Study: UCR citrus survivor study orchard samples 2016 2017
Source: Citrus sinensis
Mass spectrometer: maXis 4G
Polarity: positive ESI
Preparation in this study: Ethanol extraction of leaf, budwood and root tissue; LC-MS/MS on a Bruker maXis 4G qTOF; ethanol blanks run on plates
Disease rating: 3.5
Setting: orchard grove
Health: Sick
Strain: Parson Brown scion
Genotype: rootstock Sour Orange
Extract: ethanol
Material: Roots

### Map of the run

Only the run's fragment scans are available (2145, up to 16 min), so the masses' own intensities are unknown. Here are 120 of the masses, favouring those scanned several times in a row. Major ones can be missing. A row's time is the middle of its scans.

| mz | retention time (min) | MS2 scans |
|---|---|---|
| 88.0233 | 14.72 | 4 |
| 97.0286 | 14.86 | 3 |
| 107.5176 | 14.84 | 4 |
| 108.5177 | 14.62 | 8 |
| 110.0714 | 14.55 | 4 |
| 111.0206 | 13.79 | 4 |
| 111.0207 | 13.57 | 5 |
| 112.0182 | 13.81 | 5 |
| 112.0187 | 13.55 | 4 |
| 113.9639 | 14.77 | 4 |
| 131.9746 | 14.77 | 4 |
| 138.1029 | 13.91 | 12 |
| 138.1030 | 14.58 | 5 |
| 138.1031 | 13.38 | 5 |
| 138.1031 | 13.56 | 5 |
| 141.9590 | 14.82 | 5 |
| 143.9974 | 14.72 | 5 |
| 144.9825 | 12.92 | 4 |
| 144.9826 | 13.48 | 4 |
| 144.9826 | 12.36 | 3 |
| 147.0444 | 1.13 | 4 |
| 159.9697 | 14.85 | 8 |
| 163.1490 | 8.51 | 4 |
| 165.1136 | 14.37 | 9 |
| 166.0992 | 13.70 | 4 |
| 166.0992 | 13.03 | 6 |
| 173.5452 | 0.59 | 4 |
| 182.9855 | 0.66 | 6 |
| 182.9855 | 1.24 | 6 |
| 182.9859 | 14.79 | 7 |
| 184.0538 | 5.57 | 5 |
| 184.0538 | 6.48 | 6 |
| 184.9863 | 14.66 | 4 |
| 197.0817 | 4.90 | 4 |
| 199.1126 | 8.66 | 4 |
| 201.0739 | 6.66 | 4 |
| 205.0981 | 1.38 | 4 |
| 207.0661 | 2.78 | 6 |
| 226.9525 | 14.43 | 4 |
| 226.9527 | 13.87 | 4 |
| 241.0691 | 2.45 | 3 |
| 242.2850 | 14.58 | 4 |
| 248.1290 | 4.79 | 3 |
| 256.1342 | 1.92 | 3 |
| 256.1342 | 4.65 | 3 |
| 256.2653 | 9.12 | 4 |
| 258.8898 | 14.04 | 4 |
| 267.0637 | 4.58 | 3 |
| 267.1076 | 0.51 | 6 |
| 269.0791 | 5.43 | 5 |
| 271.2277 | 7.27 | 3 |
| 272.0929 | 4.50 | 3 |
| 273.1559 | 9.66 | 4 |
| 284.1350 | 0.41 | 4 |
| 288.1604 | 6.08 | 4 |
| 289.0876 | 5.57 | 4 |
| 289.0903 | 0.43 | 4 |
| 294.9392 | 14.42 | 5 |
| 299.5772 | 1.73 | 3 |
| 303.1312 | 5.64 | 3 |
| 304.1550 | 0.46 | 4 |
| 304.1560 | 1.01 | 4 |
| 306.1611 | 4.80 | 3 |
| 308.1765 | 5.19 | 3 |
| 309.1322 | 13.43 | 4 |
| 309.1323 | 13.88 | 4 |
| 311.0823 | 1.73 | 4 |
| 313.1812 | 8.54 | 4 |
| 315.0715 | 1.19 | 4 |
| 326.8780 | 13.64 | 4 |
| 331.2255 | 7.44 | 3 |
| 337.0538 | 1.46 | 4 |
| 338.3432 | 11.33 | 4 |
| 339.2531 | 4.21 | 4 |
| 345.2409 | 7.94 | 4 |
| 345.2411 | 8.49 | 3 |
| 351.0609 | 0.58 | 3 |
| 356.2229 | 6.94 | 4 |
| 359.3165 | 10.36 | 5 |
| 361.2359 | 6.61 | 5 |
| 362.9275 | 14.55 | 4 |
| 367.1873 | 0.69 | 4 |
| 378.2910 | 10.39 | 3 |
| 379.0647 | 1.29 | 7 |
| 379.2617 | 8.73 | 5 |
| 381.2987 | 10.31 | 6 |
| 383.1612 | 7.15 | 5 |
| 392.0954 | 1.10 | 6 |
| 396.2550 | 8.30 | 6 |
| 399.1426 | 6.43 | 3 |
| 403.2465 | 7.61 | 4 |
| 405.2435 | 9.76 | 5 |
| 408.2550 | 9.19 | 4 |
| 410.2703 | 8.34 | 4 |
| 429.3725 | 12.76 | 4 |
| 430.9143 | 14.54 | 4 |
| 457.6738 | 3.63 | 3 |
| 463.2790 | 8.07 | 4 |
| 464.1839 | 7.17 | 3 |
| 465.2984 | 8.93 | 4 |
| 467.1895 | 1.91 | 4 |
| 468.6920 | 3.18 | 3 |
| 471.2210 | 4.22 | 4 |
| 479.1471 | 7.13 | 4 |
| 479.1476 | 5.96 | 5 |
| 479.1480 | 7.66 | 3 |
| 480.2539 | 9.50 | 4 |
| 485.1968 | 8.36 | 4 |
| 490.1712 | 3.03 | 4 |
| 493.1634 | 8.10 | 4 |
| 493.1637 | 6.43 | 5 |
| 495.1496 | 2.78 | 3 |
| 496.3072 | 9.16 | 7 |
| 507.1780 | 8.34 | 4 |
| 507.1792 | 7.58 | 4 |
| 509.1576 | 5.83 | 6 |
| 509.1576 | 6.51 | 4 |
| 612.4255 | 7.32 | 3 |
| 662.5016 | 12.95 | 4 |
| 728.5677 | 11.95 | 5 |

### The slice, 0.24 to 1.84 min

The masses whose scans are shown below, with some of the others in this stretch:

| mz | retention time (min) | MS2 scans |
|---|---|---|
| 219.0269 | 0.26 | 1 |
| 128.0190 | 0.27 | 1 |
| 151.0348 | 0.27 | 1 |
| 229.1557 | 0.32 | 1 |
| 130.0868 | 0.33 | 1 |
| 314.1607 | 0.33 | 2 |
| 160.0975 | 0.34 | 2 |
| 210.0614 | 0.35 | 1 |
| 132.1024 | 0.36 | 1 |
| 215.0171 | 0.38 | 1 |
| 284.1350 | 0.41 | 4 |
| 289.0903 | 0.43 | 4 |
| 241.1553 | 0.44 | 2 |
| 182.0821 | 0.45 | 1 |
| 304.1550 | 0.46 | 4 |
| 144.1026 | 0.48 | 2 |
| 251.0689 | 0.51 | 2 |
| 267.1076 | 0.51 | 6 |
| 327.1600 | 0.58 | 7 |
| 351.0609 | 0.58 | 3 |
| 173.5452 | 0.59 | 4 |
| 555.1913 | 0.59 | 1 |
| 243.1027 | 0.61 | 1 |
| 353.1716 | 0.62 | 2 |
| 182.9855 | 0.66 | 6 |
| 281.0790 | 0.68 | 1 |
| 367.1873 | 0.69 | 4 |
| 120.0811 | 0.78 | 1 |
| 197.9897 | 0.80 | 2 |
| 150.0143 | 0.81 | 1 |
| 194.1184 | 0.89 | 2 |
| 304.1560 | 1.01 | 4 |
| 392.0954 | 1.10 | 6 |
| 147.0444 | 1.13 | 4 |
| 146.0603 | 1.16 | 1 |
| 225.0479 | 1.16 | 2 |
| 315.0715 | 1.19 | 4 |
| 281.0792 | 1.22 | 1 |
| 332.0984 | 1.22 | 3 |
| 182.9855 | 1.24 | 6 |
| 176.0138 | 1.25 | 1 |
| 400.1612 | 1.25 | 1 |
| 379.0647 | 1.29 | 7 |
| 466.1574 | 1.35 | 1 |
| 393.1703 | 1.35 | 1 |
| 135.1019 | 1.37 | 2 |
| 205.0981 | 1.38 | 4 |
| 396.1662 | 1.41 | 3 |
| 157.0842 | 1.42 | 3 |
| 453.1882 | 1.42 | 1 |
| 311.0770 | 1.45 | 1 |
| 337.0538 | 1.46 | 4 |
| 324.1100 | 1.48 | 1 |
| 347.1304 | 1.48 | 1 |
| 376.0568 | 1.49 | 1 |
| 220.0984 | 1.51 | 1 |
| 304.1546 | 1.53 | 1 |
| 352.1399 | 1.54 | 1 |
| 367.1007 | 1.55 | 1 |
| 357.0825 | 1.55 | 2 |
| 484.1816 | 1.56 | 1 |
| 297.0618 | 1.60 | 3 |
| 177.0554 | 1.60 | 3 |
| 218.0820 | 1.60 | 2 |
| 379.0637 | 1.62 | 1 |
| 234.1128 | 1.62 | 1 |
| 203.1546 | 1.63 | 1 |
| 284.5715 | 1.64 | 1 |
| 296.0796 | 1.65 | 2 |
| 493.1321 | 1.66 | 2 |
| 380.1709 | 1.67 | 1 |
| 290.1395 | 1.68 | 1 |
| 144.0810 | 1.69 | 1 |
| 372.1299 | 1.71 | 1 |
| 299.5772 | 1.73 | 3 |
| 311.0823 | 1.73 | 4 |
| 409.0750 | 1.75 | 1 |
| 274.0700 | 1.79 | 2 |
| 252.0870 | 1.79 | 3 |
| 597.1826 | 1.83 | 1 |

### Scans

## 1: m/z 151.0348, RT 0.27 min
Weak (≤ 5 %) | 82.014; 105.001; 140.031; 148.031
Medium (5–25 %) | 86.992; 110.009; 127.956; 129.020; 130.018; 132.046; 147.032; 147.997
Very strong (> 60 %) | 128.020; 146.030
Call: Likely magnesium adduct ion: MgC5H7N2O2+. Estimated probability 0.56.

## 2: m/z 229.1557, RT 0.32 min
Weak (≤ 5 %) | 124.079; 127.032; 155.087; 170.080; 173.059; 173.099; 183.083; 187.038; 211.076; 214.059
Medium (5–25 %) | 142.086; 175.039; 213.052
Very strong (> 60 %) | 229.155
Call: Best ion formula, uncertain: C11H21N2O3+. A better scan would help confirm this.

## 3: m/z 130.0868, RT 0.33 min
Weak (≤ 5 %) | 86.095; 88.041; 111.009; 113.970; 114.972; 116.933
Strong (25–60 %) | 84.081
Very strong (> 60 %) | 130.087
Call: C6H12NO2+; most likely C6H11NO2 as [M+H]+. No structure assigned. Estimated probability 0.92.
Peaks:
  84.081 C5H10N+ (loss of CH2O2)
  88.041 C3H6NO2+ (loss of C3H6)
  130.087 C6H12NO2+ precursor
Structure candidates for C6H11NO2 [M+H]+, most likely first:
  Coronamic acid, CCC1CC1(N)C(=O)O, p=10%
  Pipecolic acid, O=C(O)C1CCCCN1, p=3%
  2-(dimethylamino)but-3-enoic acid, C=CC(C(=O)O)N(C)C, p=3%
  none of these, p=84%

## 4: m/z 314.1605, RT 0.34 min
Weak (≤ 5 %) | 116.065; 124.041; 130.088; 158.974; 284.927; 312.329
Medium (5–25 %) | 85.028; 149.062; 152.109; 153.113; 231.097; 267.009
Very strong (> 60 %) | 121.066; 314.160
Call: Composition C15H24NO6+; not identified further. A better scan would help confirm this. Estimated probability 0.95.
Peaks:
  85.028 C4H5O2+
  121.066 C8H9O+
  130.088 C6H12NO2+
  314.160 C15H24NO6+ precursor

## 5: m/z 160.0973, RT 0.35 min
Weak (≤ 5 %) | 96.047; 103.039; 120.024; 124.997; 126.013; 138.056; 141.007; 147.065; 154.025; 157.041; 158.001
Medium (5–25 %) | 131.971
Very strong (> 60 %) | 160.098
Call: Best ion formula, uncertain: C7H14NO3+. A better scan would help confirm this.

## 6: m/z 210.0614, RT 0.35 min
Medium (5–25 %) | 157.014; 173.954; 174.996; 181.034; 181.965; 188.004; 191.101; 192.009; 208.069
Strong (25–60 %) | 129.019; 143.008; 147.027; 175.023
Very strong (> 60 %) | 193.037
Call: Composition C6H12NO7+; not identified further.

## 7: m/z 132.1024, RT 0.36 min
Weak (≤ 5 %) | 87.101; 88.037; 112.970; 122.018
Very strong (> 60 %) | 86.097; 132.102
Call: C6H14NO2+; most likely C6H13NO2 as [M+H]+. No structure assigned. Estimated probability 0.94.
Peaks:
  86.097 C5H12N+ (loss of CH2O2)
  132.102 C6H14NO2+ precursor
Structure candidates for C6H13NO2 [M+H]+, most likely first:
  Leucine, CC(C)CC(N)C(=O)O, p=34%
  none of these, p=66%

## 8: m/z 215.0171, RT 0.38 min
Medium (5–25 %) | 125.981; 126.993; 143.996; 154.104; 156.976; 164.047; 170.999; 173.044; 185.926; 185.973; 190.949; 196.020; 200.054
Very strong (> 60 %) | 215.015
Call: Best ion formula, uncertain: C6H8NaO7+. Another ion of the same compound would help confirm this.

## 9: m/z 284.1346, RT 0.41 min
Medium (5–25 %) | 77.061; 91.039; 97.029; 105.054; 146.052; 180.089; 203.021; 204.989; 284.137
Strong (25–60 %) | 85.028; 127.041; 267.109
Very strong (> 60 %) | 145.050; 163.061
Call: C10H22NO8+; most likely C10H18O8 as [M+NH4]+. No structure assigned. Estimated probability 0.96.
Peaks:
  77.061 C3H9O2+
  85.028 C4H5O2+
  91.039 C3H7O3+
  97.029 C5H5O2+
  105.054 C4H9O3+
  127.041 C6H7O3+
  145.050 C6H9O4+
  163.061 C6H11O5+
  267.109 C10H19O8+ (loss of NH3)
  284.137 C10H22NO8+ precursor

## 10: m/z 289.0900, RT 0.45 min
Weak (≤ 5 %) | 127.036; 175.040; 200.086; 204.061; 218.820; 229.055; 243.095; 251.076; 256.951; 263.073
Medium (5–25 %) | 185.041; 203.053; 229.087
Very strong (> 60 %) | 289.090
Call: Elutes with scan 9, and together they fit one molecule, C10H18O8, as [M+NH4]+ there and [M+Na]+ here. That would make the ion C10H18NaO8+.
Peaks:
  127.036 C4H8NaO3+
  203.053 C6H12NaO6+ (loss of C4H6O2)
  263.073 C8H16NaO8+ (loss of C2H2)
  289.090 C10H18NaO8+ precursor
Structure candidates for C10H18O8 [M+Na]+, most likely first:
  CC(C)(OC1OC(CO)C(O)C(O)C1O)C(=O)O, p=45%
  none of these, p=55%

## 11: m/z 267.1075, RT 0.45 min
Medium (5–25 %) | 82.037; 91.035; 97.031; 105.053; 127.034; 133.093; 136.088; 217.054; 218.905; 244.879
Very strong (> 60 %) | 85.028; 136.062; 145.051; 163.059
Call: Tentative formulas, best first: C11H15N4O4+, score 0.09. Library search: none.

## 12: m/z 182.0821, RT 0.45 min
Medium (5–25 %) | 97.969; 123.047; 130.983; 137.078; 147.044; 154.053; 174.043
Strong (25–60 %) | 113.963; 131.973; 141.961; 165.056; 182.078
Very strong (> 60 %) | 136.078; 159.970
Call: Mass differences fit NH3 to 165.056, CH2O2 to 136.078. No confident formula. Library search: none.

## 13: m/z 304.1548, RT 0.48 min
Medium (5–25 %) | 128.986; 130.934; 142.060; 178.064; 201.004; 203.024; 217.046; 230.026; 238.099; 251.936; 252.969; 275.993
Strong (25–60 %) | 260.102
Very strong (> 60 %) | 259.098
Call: Best ion formula, uncertain: C17H22NO4+. Estimated probability 0.87.
Peaks:
  259.098 C15H15O4+ (loss of C2H7N)

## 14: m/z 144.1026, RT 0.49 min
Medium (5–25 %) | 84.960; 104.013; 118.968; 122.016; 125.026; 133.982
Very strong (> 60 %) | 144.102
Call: Best ion formula, uncertain: C7H14NO2+.

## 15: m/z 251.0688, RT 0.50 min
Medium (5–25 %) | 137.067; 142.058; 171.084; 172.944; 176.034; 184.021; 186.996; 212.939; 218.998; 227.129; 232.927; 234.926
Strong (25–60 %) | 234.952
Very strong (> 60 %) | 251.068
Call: Best ion formula, uncertain: C14H12NaO3+. Another ion of the same compound would help confirm this.

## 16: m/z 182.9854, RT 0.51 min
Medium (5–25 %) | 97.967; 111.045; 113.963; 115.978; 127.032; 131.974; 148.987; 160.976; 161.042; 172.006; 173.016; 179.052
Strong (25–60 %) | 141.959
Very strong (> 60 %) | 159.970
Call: Reads as inorganic or metal-containing ion. Estimated probability 0.80.

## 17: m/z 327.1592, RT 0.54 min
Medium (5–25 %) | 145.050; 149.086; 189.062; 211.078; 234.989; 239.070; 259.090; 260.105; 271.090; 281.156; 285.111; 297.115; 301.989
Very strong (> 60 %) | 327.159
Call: Composition C20H23O4+; not identified further.

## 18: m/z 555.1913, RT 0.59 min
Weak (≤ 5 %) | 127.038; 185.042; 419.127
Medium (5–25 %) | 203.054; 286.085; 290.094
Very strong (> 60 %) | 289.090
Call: Best ion formula, uncertain: C20H36NaO16+. Estimated probability 0.78.
Peaks:
  127.038 C4H8NaO3+
  185.042 C6H10NaO5+
  203.054 C6H12NaO6+

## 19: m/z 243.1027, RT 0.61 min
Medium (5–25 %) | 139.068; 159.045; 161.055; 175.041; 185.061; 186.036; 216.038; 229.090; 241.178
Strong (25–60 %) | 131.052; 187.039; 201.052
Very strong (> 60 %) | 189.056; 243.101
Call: Composition C15H15O3+; not identified further.

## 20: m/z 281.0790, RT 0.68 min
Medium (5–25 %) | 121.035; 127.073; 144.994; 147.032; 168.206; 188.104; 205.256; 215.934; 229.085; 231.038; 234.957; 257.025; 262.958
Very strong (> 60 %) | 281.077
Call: Composition C15H14NaO4+; not identified further. Another ion of the same compound would help confirm this.

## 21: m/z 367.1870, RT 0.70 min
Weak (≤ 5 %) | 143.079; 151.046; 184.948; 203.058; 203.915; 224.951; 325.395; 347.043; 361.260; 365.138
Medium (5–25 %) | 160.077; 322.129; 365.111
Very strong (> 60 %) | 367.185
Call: Composition C18H27N2O6+; not identified further. A better scan would help confirm this.

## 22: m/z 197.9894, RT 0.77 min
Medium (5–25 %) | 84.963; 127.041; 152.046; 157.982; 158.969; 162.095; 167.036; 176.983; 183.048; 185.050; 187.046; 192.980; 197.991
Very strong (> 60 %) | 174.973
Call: Reads as inorganic or metal-containing ion. A better scan would help confirm this. Estimated probability 0.77.

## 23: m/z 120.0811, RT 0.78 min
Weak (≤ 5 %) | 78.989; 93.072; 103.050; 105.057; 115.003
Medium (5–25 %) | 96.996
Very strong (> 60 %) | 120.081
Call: Best ion formula, uncertain: C8H10N+.

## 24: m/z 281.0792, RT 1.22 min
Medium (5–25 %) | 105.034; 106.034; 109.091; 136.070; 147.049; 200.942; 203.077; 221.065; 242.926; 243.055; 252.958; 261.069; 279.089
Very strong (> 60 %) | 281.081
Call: Composition C15H14NaO4+; not identified further. Another ion of the same compound would help confirm this.

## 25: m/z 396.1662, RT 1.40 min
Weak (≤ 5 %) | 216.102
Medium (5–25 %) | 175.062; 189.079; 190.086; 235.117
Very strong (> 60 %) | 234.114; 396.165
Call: C19H26NO8+; most likely C19H25NO8 as [M+H]+. No structure assigned. Estimated probability 0.90.
Peaks:
  190.086 C11H12NO2+
  234.114 C13H16NO3+
Structure candidates for C19H25NO8 [M+H]+, most likely first:
  CC(O)Cc1cc(=O)c2cc(OC3OC(CO)C(O)C(O)C3O)ccc2n1C (in silico), p=12%
  none of these, p=88%

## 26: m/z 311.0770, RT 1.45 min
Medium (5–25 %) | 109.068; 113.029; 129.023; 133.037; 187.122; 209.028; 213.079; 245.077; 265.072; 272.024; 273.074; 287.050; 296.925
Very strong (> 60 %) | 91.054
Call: Mass differences fit CH2O2 to 265.072. No confident formula. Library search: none.

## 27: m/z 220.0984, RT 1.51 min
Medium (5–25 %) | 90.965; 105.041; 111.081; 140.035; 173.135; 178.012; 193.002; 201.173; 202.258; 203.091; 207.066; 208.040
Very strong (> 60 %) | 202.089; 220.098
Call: Composition C12H14NO3+; not identified further. A better scan would help confirm this.

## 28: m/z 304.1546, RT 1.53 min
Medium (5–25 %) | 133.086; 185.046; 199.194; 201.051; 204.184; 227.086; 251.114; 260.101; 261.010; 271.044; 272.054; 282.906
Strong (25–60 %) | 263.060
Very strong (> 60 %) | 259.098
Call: Best ion formula, uncertain: C17H22NO4+.

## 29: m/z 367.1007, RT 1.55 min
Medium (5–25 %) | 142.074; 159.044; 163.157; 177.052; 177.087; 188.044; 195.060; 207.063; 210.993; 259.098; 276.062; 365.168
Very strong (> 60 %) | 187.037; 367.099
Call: C15H20NaO9+; most likely C15H20O9 as [M+Na]+. No structure assigned. A better scan would help confirm this. Estimated probability 0.71.
Peaks:
  159.044 C10H7O2+
  177.052 C8H10NaO3+
  187.037 C9H8NaO3+
  207.063 C9H12NaO4+
  367.099 C15H20NaO9+ precursor

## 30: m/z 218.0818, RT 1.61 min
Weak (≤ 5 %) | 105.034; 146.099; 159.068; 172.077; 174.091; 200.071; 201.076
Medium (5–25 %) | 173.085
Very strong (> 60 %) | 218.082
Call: Tentatively 2-(1-methyl-4-oxoquinolin-2-yl)acetic acid, Cn1c(CC(=O)O)cc(=O)c2ccccc21 (C12H11NO3, [M+H]+). Estimated probability 0.55.
Peaks:
  105.034 C7H5O+
  172.077 C11H10NO+ (loss of CH2O2)
  174.091 C11H12NO+ (loss of CO2)
  200.071 C12H10NO2+ (loss of H2O)
  218.082 C12H12NO3+ precursor
Structure candidates for C12H11NO3 [M+H]+, most likely first:
  2-(1-methyl-4-oxoquinolin-2-yl)acetic acid, Cn1c(CC(=O)O)cc(=O)c2ccccc21, p=55%
  2-(1-methyl-2-oxoquinolin-4-yl)acetic acid, Cn1c(=O)cc(CC(=O)O)c2ccccc21, p=6%
  none of these, p=39%

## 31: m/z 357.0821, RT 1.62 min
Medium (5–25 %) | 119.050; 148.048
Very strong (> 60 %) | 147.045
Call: Likely Coumaroyl + C6H9O8, O=C(C=Cc1ccc(O)cc1)OC(C(=O)O)C(O)C(O)C(O)C(=O)O (C15H16O10, [M+H]+). Estimated probability 0.81.
Peaks:
  119.050 C8H7O+
  147.045 C9H7O2+ coumaroyl acylium
Structure candidates for C15H16O10 [M+H]+, most likely first:
  Coumaroyl + C6H9O8, O=C(C=Cc1ccc(O)cc1)OC(C(=O)O)C(O)C(O)C(O)C(=O)O, p=81%
  none of these, p=19%

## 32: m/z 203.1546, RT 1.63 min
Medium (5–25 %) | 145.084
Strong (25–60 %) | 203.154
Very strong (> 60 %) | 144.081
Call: Composition C13H19N2+; not identified further. Estimated probability 1.00.
Peaks:
  144.081 C10H10N+ (loss of C3H9N)
  203.154 C13H19N2+ precursor

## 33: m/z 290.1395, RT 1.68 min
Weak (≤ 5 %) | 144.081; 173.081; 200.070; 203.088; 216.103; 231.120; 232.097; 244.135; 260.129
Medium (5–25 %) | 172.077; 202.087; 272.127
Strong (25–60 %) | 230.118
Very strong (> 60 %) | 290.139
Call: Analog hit: Dubinidine | COc1c2c(nc3ccccc13)OC(C(C)(O)CO)C2 | [M+H]+ | delta +14.0157 | +CH2. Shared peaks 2, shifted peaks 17. Ion C16H20NO4+, neutral C16H19NO4. Treat the relationship as a lead only.
Peaks:
  144.081 C10H10N+
  172.077 C11H10NO+
  200.070 C12H10NO2+ (loss of C4H10O2)
  202.087 C12H12NO2+ (loss of C4H8O2)
  216.103 C13H14NO2+ (loss of C3H6O2)
  230.118 C14H16NO2+ (loss of C2H4O2)
  232.097 C13H14NO3+ (loss of C3H6O)
  244.135 C15H18NO2+ (loss of CH2O2)
  272.127 C16H18NO3+ (loss of H2O)
  290.139 C16H20NO4+ precursor

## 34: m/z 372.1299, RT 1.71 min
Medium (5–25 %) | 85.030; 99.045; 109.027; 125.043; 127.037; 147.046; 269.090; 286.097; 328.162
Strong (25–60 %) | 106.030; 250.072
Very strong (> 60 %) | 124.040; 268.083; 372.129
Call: C16H22NO9+; most likely C16H21NO9 as [M+H]+. No structure assigned. Estimated probability 0.94.
Peaks:
  99.045 C5H7O2+
  106.030 C6H4NO+
  124.040 C6H6NO2+
  250.072 C12H12NO5+
  268.083 C12H14NO6+
  372.129 C16H22NO9+ precursor
Structure candidates for C16H21NO9 [M+H]+, most likely first:
  CC(C)(OC1OC(COC(=O)c2cccnc2)C(O)C(O)C1O)C(=O)O (in silico), p=13%
  none of these, p=87%

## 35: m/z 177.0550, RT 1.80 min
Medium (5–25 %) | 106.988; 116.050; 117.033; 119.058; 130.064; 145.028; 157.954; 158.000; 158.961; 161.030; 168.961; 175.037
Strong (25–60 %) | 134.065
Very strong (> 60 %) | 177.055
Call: Composition C10H9O3+; not identified further. A better scan would help confirm this.

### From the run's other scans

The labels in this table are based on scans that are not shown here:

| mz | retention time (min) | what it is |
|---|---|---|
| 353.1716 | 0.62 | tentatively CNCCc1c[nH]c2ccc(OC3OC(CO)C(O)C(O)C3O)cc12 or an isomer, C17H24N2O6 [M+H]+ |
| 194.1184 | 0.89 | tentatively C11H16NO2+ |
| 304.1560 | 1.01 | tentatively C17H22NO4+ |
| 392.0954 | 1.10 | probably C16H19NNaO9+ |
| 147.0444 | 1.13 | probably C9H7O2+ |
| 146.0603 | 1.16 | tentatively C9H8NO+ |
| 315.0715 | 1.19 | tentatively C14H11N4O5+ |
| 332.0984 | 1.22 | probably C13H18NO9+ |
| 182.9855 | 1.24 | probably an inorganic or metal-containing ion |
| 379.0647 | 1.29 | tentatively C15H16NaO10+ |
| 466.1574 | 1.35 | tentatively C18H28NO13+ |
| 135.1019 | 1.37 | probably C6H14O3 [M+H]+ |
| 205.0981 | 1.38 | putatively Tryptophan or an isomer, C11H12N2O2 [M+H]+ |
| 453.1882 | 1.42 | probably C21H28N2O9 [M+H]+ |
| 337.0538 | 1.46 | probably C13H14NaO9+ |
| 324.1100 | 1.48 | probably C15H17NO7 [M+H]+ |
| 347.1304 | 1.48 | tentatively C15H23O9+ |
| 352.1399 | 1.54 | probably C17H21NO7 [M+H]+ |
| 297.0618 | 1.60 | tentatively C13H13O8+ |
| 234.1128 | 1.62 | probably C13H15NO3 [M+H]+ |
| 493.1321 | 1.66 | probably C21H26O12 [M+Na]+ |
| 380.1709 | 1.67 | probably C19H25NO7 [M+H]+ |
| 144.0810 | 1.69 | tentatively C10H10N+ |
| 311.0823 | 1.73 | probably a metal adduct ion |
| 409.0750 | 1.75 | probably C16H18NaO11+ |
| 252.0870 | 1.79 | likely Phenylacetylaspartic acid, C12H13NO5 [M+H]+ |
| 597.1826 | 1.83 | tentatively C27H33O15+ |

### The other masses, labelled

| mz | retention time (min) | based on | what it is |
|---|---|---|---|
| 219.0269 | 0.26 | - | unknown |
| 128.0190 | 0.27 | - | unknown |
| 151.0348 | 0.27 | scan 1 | probably a magnesium adduct ion |
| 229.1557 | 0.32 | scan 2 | tentatively C11H21N2O3+ |
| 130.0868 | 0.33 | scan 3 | probably C6H11NO2 [M+H]+ |
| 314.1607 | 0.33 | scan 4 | probably C15H24NO6+ |
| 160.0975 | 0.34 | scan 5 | tentatively C7H14NO3+ |
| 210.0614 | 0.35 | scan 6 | probably C6H12NO7+ |
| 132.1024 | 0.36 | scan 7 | probably C6H13NO2 [M+H]+ |
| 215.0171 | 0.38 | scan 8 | tentatively C6H8NaO7+ |
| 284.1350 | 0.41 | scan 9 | probably C10H18O8 [M+NH4]+ |
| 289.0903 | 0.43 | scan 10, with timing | probably [M+Na]+ of the molecule that gives 284.1350 (C10H18O8) |
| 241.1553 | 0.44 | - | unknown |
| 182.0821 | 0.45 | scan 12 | unknown |
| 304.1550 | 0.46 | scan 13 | tentatively C17H22NO4+ |
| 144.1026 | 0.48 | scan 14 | tentatively C7H14NO2+ |
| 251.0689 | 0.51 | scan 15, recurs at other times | tentatively C14H12NaO3+ (perhaps background, or a peak's tail) |
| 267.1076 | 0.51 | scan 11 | unknown |
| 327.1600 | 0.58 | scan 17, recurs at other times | probably C20H23O4+ (perhaps background, or a peak's tail) |
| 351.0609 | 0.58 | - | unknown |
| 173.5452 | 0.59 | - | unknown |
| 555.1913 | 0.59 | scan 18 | tentatively C20H36NaO16+ |
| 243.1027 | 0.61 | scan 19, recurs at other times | probably C15H15O3+ (perhaps background, or a peak's tail) |
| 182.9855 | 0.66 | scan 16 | probably an inorganic or metal-containing ion |
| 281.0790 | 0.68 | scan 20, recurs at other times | probably C15H14NaO4+ (perhaps background, or a peak's tail) |
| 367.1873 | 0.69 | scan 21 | probably C18H27N2O6+ |
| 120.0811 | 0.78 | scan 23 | tentatively C8H10N+ |
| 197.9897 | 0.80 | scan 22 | probably an inorganic or metal-containing ion |
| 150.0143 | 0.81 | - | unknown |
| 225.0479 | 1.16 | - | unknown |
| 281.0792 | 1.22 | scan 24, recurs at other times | probably C15H14NaO4+ (perhaps background, or a peak's tail) |
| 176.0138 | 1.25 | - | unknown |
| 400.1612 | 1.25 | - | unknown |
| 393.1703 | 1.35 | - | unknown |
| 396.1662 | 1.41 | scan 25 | probably C19H25NO8 [M+H]+ |
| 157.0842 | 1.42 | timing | probably [M+Na]+ of the molecule that gives 135.1019 (C6H14O3) |
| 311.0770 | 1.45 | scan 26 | unknown |
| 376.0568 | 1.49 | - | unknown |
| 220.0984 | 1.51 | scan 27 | probably C12H14NO3+ |
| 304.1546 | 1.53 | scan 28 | tentatively C17H22NO4+ |
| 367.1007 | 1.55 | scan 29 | probably C15H20O9 [M+Na]+ |
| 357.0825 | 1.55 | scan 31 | likely Coumaroyl + C6H9O8, C15H16O10 [M+H]+ |
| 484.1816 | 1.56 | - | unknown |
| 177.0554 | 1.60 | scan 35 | probably C10H9O3+ |
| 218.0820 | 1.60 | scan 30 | tentatively 2-(1-methyl-4-oxoquinolin-2-yl)acetic acid, C12H11NO3 [M+H]+ |
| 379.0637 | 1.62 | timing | probably [M+Na]+ of the molecule that gives 357.0825 (likely Coumaroyl + C6H9O8) |
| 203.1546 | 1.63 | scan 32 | C13H19N2+ |
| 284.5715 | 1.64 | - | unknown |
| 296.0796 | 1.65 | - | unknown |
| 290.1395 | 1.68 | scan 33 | probably C16H19NO4 [M+H]+ |
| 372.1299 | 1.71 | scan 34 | probably C16H21NO9 [M+H]+ |
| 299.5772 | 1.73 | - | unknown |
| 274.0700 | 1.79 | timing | probably [M+Na]+ of the molecule that gives 252.0870 (likely Phenylacetylaspartic acid) |

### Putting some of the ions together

- At 0.41 min, 2 masses probably come from one molecule, C10H18O8: 284.1350 [M+NH4]+ and 289.0903 [M+Na]+.
- At 1.37 min, 2 masses probably come from one molecule, C6H14O3: 135.1019 [M+H]+ and 157.0842 [M+Na]+.
- At 1.55 min, 2 masses probably come from one molecule, likely Coumaroyl + C6H9O8 (C15H16O10): 357.0825 [M+H]+ and 379.0637 [M+Na]+.
- At 1.79 min, 2 masses probably come from one molecule, likely Phenylacetylaspartic acid (C12H13NO5): 252.0870 [M+H]+ and 274.0700 [M+Na]+.